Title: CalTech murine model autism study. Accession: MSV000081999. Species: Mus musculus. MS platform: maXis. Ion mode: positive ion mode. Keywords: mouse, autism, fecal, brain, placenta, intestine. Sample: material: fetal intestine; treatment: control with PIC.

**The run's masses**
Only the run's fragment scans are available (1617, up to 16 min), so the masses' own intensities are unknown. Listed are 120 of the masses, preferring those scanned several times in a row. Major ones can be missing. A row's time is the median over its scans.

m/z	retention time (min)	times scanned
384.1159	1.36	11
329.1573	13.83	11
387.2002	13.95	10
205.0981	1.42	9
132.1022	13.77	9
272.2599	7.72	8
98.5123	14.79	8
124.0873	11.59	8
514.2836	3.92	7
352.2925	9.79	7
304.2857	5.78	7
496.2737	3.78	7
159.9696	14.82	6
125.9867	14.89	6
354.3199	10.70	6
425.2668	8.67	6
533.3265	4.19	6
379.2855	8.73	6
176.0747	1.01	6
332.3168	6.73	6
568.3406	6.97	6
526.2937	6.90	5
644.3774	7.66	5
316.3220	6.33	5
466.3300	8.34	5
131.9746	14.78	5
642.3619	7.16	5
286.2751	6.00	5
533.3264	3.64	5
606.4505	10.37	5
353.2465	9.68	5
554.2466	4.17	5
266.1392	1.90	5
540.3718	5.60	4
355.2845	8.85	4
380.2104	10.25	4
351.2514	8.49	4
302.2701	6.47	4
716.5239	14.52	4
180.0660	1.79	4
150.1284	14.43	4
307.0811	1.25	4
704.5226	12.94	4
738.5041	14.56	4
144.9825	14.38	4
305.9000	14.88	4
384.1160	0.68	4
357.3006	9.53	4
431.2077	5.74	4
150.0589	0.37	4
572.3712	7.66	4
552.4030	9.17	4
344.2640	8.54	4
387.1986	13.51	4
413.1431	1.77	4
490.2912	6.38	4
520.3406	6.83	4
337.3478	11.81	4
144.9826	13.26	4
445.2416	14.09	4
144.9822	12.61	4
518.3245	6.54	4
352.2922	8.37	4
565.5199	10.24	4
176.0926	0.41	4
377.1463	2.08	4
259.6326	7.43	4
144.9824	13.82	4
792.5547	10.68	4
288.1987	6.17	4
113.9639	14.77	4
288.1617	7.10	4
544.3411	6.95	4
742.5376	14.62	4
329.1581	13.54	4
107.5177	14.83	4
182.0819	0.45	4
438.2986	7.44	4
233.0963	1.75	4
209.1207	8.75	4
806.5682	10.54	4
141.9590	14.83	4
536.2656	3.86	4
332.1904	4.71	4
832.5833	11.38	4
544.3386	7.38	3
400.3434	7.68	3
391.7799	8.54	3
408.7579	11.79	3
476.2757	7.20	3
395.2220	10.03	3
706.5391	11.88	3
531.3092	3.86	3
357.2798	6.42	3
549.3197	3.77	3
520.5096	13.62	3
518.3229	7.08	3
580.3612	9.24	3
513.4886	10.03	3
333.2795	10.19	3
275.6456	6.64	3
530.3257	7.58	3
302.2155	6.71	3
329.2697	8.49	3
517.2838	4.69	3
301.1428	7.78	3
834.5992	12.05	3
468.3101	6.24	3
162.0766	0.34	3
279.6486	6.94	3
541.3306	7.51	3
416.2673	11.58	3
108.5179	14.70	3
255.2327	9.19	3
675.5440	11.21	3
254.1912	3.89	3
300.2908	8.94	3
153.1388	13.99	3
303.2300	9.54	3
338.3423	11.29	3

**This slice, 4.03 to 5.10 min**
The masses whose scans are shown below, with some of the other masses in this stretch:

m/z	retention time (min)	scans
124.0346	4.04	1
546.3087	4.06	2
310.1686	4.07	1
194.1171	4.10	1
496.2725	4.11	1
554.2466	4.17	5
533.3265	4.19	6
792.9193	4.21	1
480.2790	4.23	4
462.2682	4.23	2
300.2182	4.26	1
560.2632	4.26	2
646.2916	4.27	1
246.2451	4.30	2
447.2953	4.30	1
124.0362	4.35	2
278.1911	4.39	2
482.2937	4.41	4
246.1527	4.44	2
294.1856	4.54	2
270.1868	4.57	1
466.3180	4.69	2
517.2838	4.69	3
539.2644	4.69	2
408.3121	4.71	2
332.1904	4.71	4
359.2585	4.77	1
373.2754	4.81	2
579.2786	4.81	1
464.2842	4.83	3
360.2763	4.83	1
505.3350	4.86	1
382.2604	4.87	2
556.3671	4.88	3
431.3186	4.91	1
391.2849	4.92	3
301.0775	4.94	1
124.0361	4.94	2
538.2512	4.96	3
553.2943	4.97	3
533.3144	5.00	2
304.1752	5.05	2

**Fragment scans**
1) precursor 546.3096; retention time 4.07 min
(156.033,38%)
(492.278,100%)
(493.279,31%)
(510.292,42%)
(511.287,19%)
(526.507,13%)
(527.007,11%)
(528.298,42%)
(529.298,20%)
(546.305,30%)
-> Neutral losses: H2O to 528.298, 3 H2O to 492.278. No confident formula. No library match.

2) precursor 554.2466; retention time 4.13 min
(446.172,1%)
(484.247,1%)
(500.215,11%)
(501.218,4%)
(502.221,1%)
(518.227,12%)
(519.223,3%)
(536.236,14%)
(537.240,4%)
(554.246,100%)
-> Neutral losses: H2O to 536.236, 2 H2O to 518.227, 3 H2O to 500.215. No confident formula. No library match.

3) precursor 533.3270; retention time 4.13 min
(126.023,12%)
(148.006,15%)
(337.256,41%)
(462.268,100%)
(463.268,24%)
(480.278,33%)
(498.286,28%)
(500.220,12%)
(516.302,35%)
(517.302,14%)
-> [M+NH4]+ of C26H45NO7S; a weak lead is taurohyocholic acid, CC(CCC(=O)NCCS(=O)(=O)O)C1CCC2C3C(O)C(O)C4CC(O)CCC4(C)C3CCC12C or something close to it. Likely class: Steroids and steroid derivatives. A better scan would help confirm this.
Annotated peaks: m/z 126.023 C2H8NO3S+; m/z 337.256 C21H37OS+; m/z 462.268 C26H40NO4S+; m/z 480.278 C26H42NO5S+ loss of 2 H2O + NH3; m/z 516.302 C26H46NO7S+ loss of NH3
Structure candidates for C26H45NO7S [M+NH4]+, most likely first: taurohyocholic acid, CC(CCC(=O)NCCS(=O)(=O)O)C1CCC2C3C(O)C(O)C4CC(O)CCC4(C)C3CCC12C, p=0.13; not listed, p=0.87

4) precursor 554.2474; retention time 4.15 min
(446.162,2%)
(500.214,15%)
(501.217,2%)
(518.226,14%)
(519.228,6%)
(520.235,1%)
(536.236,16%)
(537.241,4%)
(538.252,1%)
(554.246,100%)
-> Neutral losses: H2O to 536.236, 2 H2O to 518.226, 3 H2O to 500.214. No confident formula. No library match.

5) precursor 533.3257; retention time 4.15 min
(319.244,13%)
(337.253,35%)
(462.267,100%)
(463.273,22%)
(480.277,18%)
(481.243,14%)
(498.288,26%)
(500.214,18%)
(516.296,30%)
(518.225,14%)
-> [M+NH4]+ of C26H45NO7S; probably Taurocholic acid, CC(CCC(=O)NCCS(=O)(=O)O)C1CCC2C3C(O)CC4CC(O)CCC4(C)C3CC(O)C12C or a near isomer. Likely class: Steroids and steroid derivatives.
Annotated peaks: m/z 319.244 C24H31+; m/z 480.277 C26H42NO5S+ loss of 2 H2O + NH3; m/z 498.288 C26H44NO6S+ loss of H2O + NH3
Structure candidates for C26H45NO7S [M+NH4]+, most likely first: Taurocholic acid, CC(CCC(=O)NCCS(=O)(=O)O)C1CCC2C3C(O)CC4CC(O)CCC4(C)C3CC(O)C12C, p=0.21; CC(CCC(=O)NCCS(=O)(=O)O)C1CCC2C3(O)CCC4CC(O)CCC4(C)C3CC(O)C12C, p=0.09; CC(CCC(=O)NCCS(=O)(=O)O)C1CCC2C3C(O)CC4CC(O)CCC4(C)C3(O)CCC12C, p=0.05; CC1CC(O)CC2CC(O)C3C(CC(O)C4(C)C(C(C)CCC(=O)NCCS(=O)(=O)O)CCC34)C12, p=0.05; CC(CCC(=O)NCCS(=O)(=O)O)C1C(O)CC2C3C(O)CC4CC(O)CCC4(C)C3CCC21C, p=0.04; not listed, p=0.56

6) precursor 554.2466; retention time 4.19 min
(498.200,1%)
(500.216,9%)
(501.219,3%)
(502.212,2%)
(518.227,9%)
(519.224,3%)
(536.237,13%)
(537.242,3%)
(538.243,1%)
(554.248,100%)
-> Neutral losses: H2O to 536.237, 2 H2O to 518.227, 3 H2O to 500.216. No confident formula. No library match.

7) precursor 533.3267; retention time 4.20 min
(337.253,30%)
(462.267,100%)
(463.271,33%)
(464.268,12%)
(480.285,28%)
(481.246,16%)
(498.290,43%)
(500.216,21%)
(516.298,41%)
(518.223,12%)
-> [M+NH4]+ of C26H45NO7S; probably Taurocholic acid, CC(CCC(=O)NCCS(=O)(=O)O)C1CCC2C3C(O)CC4CC(O)CCC4(C)C3CC(O)C12C or a near isomer. Likely class: Steroids and steroid derivatives.
Annotated peaks: m/z 462.267 C26H40NO4S+; m/z 464.268 C22H42NO7S+ loss of C4H7N; m/z 498.290 C26H44NO6S+ loss of H2O + NH3
Structure candidates for C26H45NO7S [M+NH4]+, most likely first: Taurocholic acid, CC(CCC(=O)NCCS(=O)(=O)O)C1CCC2C3C(O)CC4CC(O)CCC4(C)C3CC(O)C12C, p=0.21; CC(CCC(=O)NCCS(=O)(=O)O)C1CCC2C3(O)CCC4CC(O)CCC4(C)C3CC(O)C12C, p=0.09; CC(CCC(=O)NCCS(=O)(=O)O)C1CCC2C3C(O)CC4CC(O)CCC4(C)C3(O)CCC12C, p=0.05; CC1CC(O)CC2CC(O)C3C(CC(O)C4(C)C(C(C)CCC(=O)NCCS(=O)(=O)O)CCC34)C12, p=0.05; CC(CCC(=O)NCCS(=O)(=O)O)C1C(O)CC2C3C(O)CC4CC(O)CCC4(C)C3CCC21C, p=0.04; not listed, p=0.56

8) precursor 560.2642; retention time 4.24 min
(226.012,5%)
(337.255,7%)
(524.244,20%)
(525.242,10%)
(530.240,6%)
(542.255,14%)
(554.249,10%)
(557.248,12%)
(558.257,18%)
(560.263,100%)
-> Elutes with scan 5, and the two masses fit one molecule, C26H45NO7S, as [M+NH4]+ there and [M+2Na-H]+ here. Going by this scan only: Neutral losses: H2O to 542.255, 2 H2O to 524.244. No confident formula. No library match.

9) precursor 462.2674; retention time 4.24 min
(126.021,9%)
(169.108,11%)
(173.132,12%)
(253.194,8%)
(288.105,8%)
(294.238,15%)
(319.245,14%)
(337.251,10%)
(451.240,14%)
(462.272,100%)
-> By mass alone: 169.108 C7H13N4O+. No confident formula. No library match.

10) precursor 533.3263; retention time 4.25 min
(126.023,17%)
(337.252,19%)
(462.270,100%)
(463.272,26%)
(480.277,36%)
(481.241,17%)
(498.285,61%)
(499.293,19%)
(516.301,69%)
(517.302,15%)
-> [M+NH4]+ of C26H45NO7S; a weak lead is Taurocholic acid, CC(CCC(=O)NCCS(=O)(=O)O)C1CCC2C3C(O)CC4CC(O)CCC4(C)C3CC(O)C12C or something close to it. Likely class: Steroids and steroid derivatives. A better scan would help confirm this.
Annotated peaks: m/z 126.023 C2H8NO3S+; m/z 337.252 C16H37N2O3S+; m/z 462.270 C26H40NO4S+; m/z 480.277 C26H42NO5S+ loss of 2 H2O + NH3; m/z 516.301 C26H46NO7S+ loss of NH3

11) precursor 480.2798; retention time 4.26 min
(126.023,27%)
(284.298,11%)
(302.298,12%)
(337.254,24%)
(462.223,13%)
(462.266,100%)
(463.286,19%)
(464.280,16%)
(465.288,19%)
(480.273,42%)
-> Comes out with scan 5, and the two masses fit one molecule, C26H45NO7S, as [M+NH4]+ there and [M+H-2H2O]+ here. That would make the ion C26H42NO5S+.

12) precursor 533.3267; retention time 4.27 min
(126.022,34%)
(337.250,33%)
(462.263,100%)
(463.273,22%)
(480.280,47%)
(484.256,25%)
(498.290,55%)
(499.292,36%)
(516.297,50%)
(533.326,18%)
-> Ion formula C26H49N2O7S+; adduct and structure open.

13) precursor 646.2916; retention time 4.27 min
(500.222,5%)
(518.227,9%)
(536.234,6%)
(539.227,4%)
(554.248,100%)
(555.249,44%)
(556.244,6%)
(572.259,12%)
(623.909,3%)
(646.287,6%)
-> Ranked ion formulas (unconfirmed): C34H43F3N3O4S+, score 0.20. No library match.

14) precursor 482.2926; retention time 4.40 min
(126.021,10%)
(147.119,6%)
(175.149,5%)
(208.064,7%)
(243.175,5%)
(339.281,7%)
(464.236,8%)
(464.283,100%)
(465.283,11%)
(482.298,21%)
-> Neutral losses: H2O to 464.283. No confident formula. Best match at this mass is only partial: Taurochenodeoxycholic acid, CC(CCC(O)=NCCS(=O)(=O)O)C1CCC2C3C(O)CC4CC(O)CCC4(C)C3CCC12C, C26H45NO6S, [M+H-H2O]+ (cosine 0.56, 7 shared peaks).

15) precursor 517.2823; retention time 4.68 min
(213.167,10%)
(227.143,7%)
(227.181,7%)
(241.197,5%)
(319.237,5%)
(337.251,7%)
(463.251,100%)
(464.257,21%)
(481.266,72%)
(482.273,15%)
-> Ion C26H45O8S+, likely [M+H]+ of C26H44O8S; structure open. A better scan would help confirm this.
Annotated peaks: m/z 227.143 C16H19O+; m/z 227.181 C17H23+; m/z 463.251 C26H39O5S+ loss of 3 H2O; m/z 482.273 C26H42O6S+•
Structure candidates for C26H44O8S [M+H]+, most likely first: CC(CCC(=O)OCCS(=O)(=O)O)C1CCC2C3C(O)CC4CC(O)CCC4(C)C3CC(O)C12C, p=0.10; not listed, p=0.90

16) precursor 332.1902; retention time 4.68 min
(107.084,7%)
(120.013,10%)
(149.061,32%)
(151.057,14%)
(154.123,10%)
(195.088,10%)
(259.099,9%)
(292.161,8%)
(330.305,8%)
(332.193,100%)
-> By mass alone: 154.123 C9H16NO+. No confident formula. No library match.

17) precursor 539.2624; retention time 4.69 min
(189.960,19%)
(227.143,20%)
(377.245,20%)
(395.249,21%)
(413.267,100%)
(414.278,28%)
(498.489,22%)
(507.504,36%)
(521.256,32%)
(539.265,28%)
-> Appears at about the same time as scan 15, and the two masses fit one molecule, C26H44O8S, as [M+H]+ there and [M+Na]+ here. From this scan alone: Ion formula probably C29H40NaO8+.

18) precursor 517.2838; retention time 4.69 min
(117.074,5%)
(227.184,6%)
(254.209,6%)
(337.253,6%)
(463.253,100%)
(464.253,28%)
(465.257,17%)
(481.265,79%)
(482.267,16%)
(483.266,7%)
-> [M+H]+ of C26H44O8S; a weak lead is CC(CCC(=O)OCCS(=O)(=O)O)C1CCC2C3C(O)CC4CC(O)CCC4(C)C3CC(O)C12C or something close to it. Likely class: Steroids and steroid derivatives.
Annotated peaks: m/z 117.074 C6H13S+; m/z 227.184 C14H27S+; m/z 337.253 C24H33O+; m/z 463.253 C26H39O5S+ loss of 3 H2O; m/z 481.265 C26H41O6S+ loss of 2 H2O
Structure candidates for C26H44O8S [M+H]+, most likely first: CC(CCC(=O)OCCS(=O)(=O)O)C1CCC2C3C(O)CC4CC(O)CCC4(C)C3CC(O)C12C, p=0.37; not listed, p=0.63

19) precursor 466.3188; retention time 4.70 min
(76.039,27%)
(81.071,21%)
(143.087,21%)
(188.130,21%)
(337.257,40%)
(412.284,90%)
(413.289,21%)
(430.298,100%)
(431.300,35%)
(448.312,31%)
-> Ion formula C26H44NO6+; adduct and structure open.

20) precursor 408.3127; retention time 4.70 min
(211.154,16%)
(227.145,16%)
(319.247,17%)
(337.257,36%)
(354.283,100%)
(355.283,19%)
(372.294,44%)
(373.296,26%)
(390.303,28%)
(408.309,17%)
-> Ion formula probably C24H42NO4+.

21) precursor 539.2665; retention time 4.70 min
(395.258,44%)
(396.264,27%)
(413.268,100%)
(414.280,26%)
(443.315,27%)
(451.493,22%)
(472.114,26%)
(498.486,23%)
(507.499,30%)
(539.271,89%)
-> Comes out with scan 18, and together they fit one molecule, C26H44O8S, as [M+H]+ there and [M+Na]+ here. Without that clue: No confident formula. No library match.

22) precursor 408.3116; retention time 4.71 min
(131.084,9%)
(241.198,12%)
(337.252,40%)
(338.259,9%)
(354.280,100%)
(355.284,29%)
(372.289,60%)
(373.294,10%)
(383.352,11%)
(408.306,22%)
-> Ion C24H42NO4+, likely [M+H]+ of C24H41NO4; structure open. Likely class: Steroids and steroid derivatives.
Annotated peaks: m/z 337.252 C24H33O+; m/z 354.280 C24H36NO+ loss of 3 H2O

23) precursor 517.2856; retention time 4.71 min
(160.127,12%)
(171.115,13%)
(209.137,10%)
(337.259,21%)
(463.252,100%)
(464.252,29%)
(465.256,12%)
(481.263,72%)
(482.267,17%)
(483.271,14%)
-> Tentatively CC(CCC(=O)OCCS(=O)(=O)O)C1CCC2C3C(O)CC4CC(O)CCC4(C)C3CC(O)C12C (C26H44O8S, [M+H]+). Likely class: Steroids and steroid derivatives. A better scan would help confirm this.
Annotated peaks: m/z 209.137 C13H21S+; m/z 337.259 C17H37O6+; m/z 463.252 C26H39O5S+ loss of 3 H2O; m/z 481.263 C26H41O6S+ loss of 2 H2O
Structure candidates for C26H44O8S [M+H]+, most likely first: CC(CCC(=O)OCCS(=O)(=O)O)C1CCC2C3C(O)CC4CC(O)CCC4(C)C3CC(O)C12C, p=0.59; not listed, p=0.41

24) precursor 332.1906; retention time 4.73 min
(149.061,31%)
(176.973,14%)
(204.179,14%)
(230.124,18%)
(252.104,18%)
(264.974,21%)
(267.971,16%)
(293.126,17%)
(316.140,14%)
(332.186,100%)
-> No confident formula. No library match.

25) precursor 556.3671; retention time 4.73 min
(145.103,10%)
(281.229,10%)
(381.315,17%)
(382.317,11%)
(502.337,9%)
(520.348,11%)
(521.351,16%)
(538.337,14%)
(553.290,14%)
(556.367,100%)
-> Ion formula probably C30H54NO6S+. A better scan would help confirm this.

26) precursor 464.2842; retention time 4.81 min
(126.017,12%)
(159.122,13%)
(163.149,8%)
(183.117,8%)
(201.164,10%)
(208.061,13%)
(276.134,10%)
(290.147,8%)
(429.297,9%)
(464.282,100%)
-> Ion formula probably C26H42NO4S+.

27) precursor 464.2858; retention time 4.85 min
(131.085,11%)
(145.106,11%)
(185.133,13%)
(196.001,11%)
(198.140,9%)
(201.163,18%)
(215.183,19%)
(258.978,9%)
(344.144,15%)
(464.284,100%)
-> Ion formula probably C26H42NO4S+. A better scan would help confirm this.

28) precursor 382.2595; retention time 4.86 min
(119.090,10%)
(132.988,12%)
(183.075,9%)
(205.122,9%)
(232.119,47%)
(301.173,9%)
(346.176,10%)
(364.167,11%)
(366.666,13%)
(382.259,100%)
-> Ion formula probably C21H36NO5+.

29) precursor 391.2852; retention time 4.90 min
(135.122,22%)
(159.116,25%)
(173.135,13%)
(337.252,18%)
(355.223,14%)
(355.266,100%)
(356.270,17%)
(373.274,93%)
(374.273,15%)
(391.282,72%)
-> Neutral losses: H2O to 373.274. Ranked ion formulas (unconfirmed): C24H39O4+, score 0.89. If C24H39O4+: fragment formulas: 373.274 C24H37O3+, 355.266 C24H35O2+, 337.252 C24H33O+. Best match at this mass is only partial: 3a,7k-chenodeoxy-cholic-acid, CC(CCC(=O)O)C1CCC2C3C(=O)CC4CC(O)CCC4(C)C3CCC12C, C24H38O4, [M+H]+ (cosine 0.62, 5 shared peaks).

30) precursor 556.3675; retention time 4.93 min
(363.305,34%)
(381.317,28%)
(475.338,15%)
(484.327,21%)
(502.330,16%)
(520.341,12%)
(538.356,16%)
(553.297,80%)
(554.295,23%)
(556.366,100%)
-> Ion formula probably C30H54NO6S+. A better scan would help confirm this.

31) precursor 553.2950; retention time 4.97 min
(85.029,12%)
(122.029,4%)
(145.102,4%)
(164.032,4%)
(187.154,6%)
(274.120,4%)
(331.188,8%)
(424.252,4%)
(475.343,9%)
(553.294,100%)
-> Neutral losses: C5H7NO3 to 424.252. By mass alone: 85.029 C4H5O2+. No confident formula. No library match.

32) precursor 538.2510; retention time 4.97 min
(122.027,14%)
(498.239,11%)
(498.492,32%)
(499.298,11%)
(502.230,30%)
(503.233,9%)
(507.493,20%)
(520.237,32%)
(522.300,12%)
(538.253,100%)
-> Neutral losses: 2 H2O to 502.230. No confident formula. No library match.

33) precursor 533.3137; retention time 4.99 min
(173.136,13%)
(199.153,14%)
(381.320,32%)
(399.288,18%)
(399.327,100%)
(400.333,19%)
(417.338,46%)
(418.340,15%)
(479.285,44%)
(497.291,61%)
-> Ion C27H49O8S+, likely [M+H]+ of C27H48O8S; structure open.

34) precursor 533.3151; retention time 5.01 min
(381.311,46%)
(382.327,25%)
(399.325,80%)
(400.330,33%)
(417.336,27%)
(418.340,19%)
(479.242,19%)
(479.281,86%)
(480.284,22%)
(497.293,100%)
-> [M+H]+ of C27H48O8S; a weak lead is 5b-Cyprinol sulfate, CC(CCCC(CO)COS(=O)(=O)O)C1CCC2C3C(O)CC4CC(O)CCC4(C)C3CC(O)C12C or something close to it.

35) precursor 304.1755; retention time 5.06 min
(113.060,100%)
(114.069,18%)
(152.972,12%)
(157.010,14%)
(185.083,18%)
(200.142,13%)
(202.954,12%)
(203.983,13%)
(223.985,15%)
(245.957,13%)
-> Ion formula probably C14H26NO6+.
Annotated peaks: m/z 113.060 C6H9O2+; m/z 185.083 C12H11NO+•

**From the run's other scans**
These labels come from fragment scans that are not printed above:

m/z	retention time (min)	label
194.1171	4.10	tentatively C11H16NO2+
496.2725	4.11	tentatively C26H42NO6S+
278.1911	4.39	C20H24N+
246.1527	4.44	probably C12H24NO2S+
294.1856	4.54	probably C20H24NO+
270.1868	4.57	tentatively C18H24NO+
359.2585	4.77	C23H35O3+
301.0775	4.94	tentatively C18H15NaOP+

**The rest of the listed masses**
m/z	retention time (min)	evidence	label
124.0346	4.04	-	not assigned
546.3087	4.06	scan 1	not assigned
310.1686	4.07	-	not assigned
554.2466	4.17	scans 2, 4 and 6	not assigned
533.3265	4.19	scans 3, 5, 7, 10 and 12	likely Taurocholic acid or an isomer, C26H45NO7S [M+NH4]+
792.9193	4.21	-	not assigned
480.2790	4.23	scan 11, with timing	probably [M+H-2H2O]+ of the molecule that gives 533.3265 (likely Taurocholic acid or an isomer)
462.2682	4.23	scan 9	not assigned
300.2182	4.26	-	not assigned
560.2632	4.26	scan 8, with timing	probably [M+2Na-H]+ of the molecule that gives 533.3265 (likely Taurocholic acid or an isomer)
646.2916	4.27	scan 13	not assigned
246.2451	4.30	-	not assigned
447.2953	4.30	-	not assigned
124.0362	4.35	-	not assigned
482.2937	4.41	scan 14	not assigned
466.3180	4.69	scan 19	probably C26H44NO6+
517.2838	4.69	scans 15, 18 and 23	tentatively CC(CCC(=O)OCCS(=O)(=O)O)C1CCC2C3C(O)CC4CC(O)CCC4(C)C3CC(O)C12C or an isomer, C26H44O8S [M+H]+
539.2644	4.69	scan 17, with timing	tentatively C29H40NaO8+, though it may just be [M+Na]+ of the molecule that gives 517.2838 (C26H44O8S)
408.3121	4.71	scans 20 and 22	probably C24H41NO4 [M+H]+
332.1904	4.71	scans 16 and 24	not assigned
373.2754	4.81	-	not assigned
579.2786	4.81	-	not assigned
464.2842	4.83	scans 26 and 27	tentatively C26H42NO4S+
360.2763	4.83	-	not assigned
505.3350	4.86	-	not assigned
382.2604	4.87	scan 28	tentatively C21H36NO5+
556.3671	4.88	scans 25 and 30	tentatively C30H54NO6S+
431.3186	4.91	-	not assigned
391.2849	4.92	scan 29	not assigned
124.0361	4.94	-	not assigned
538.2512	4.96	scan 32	not assigned
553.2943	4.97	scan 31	not assigned
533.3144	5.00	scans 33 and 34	tentatively 5b-Cyprinol sulfate or an isomer, C27H48O8S [M+H]+
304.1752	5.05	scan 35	tentatively C14H26NO6+

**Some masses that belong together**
- At 4.19 min, 3 masses probably come from one molecule, likely Taurocholic acid or an isomer (C26H45NO7S): 533.3265 [M+NH4]+, 480.2790 [M+H-2H2O]+ and 560.2632 [M+2Na-H]+.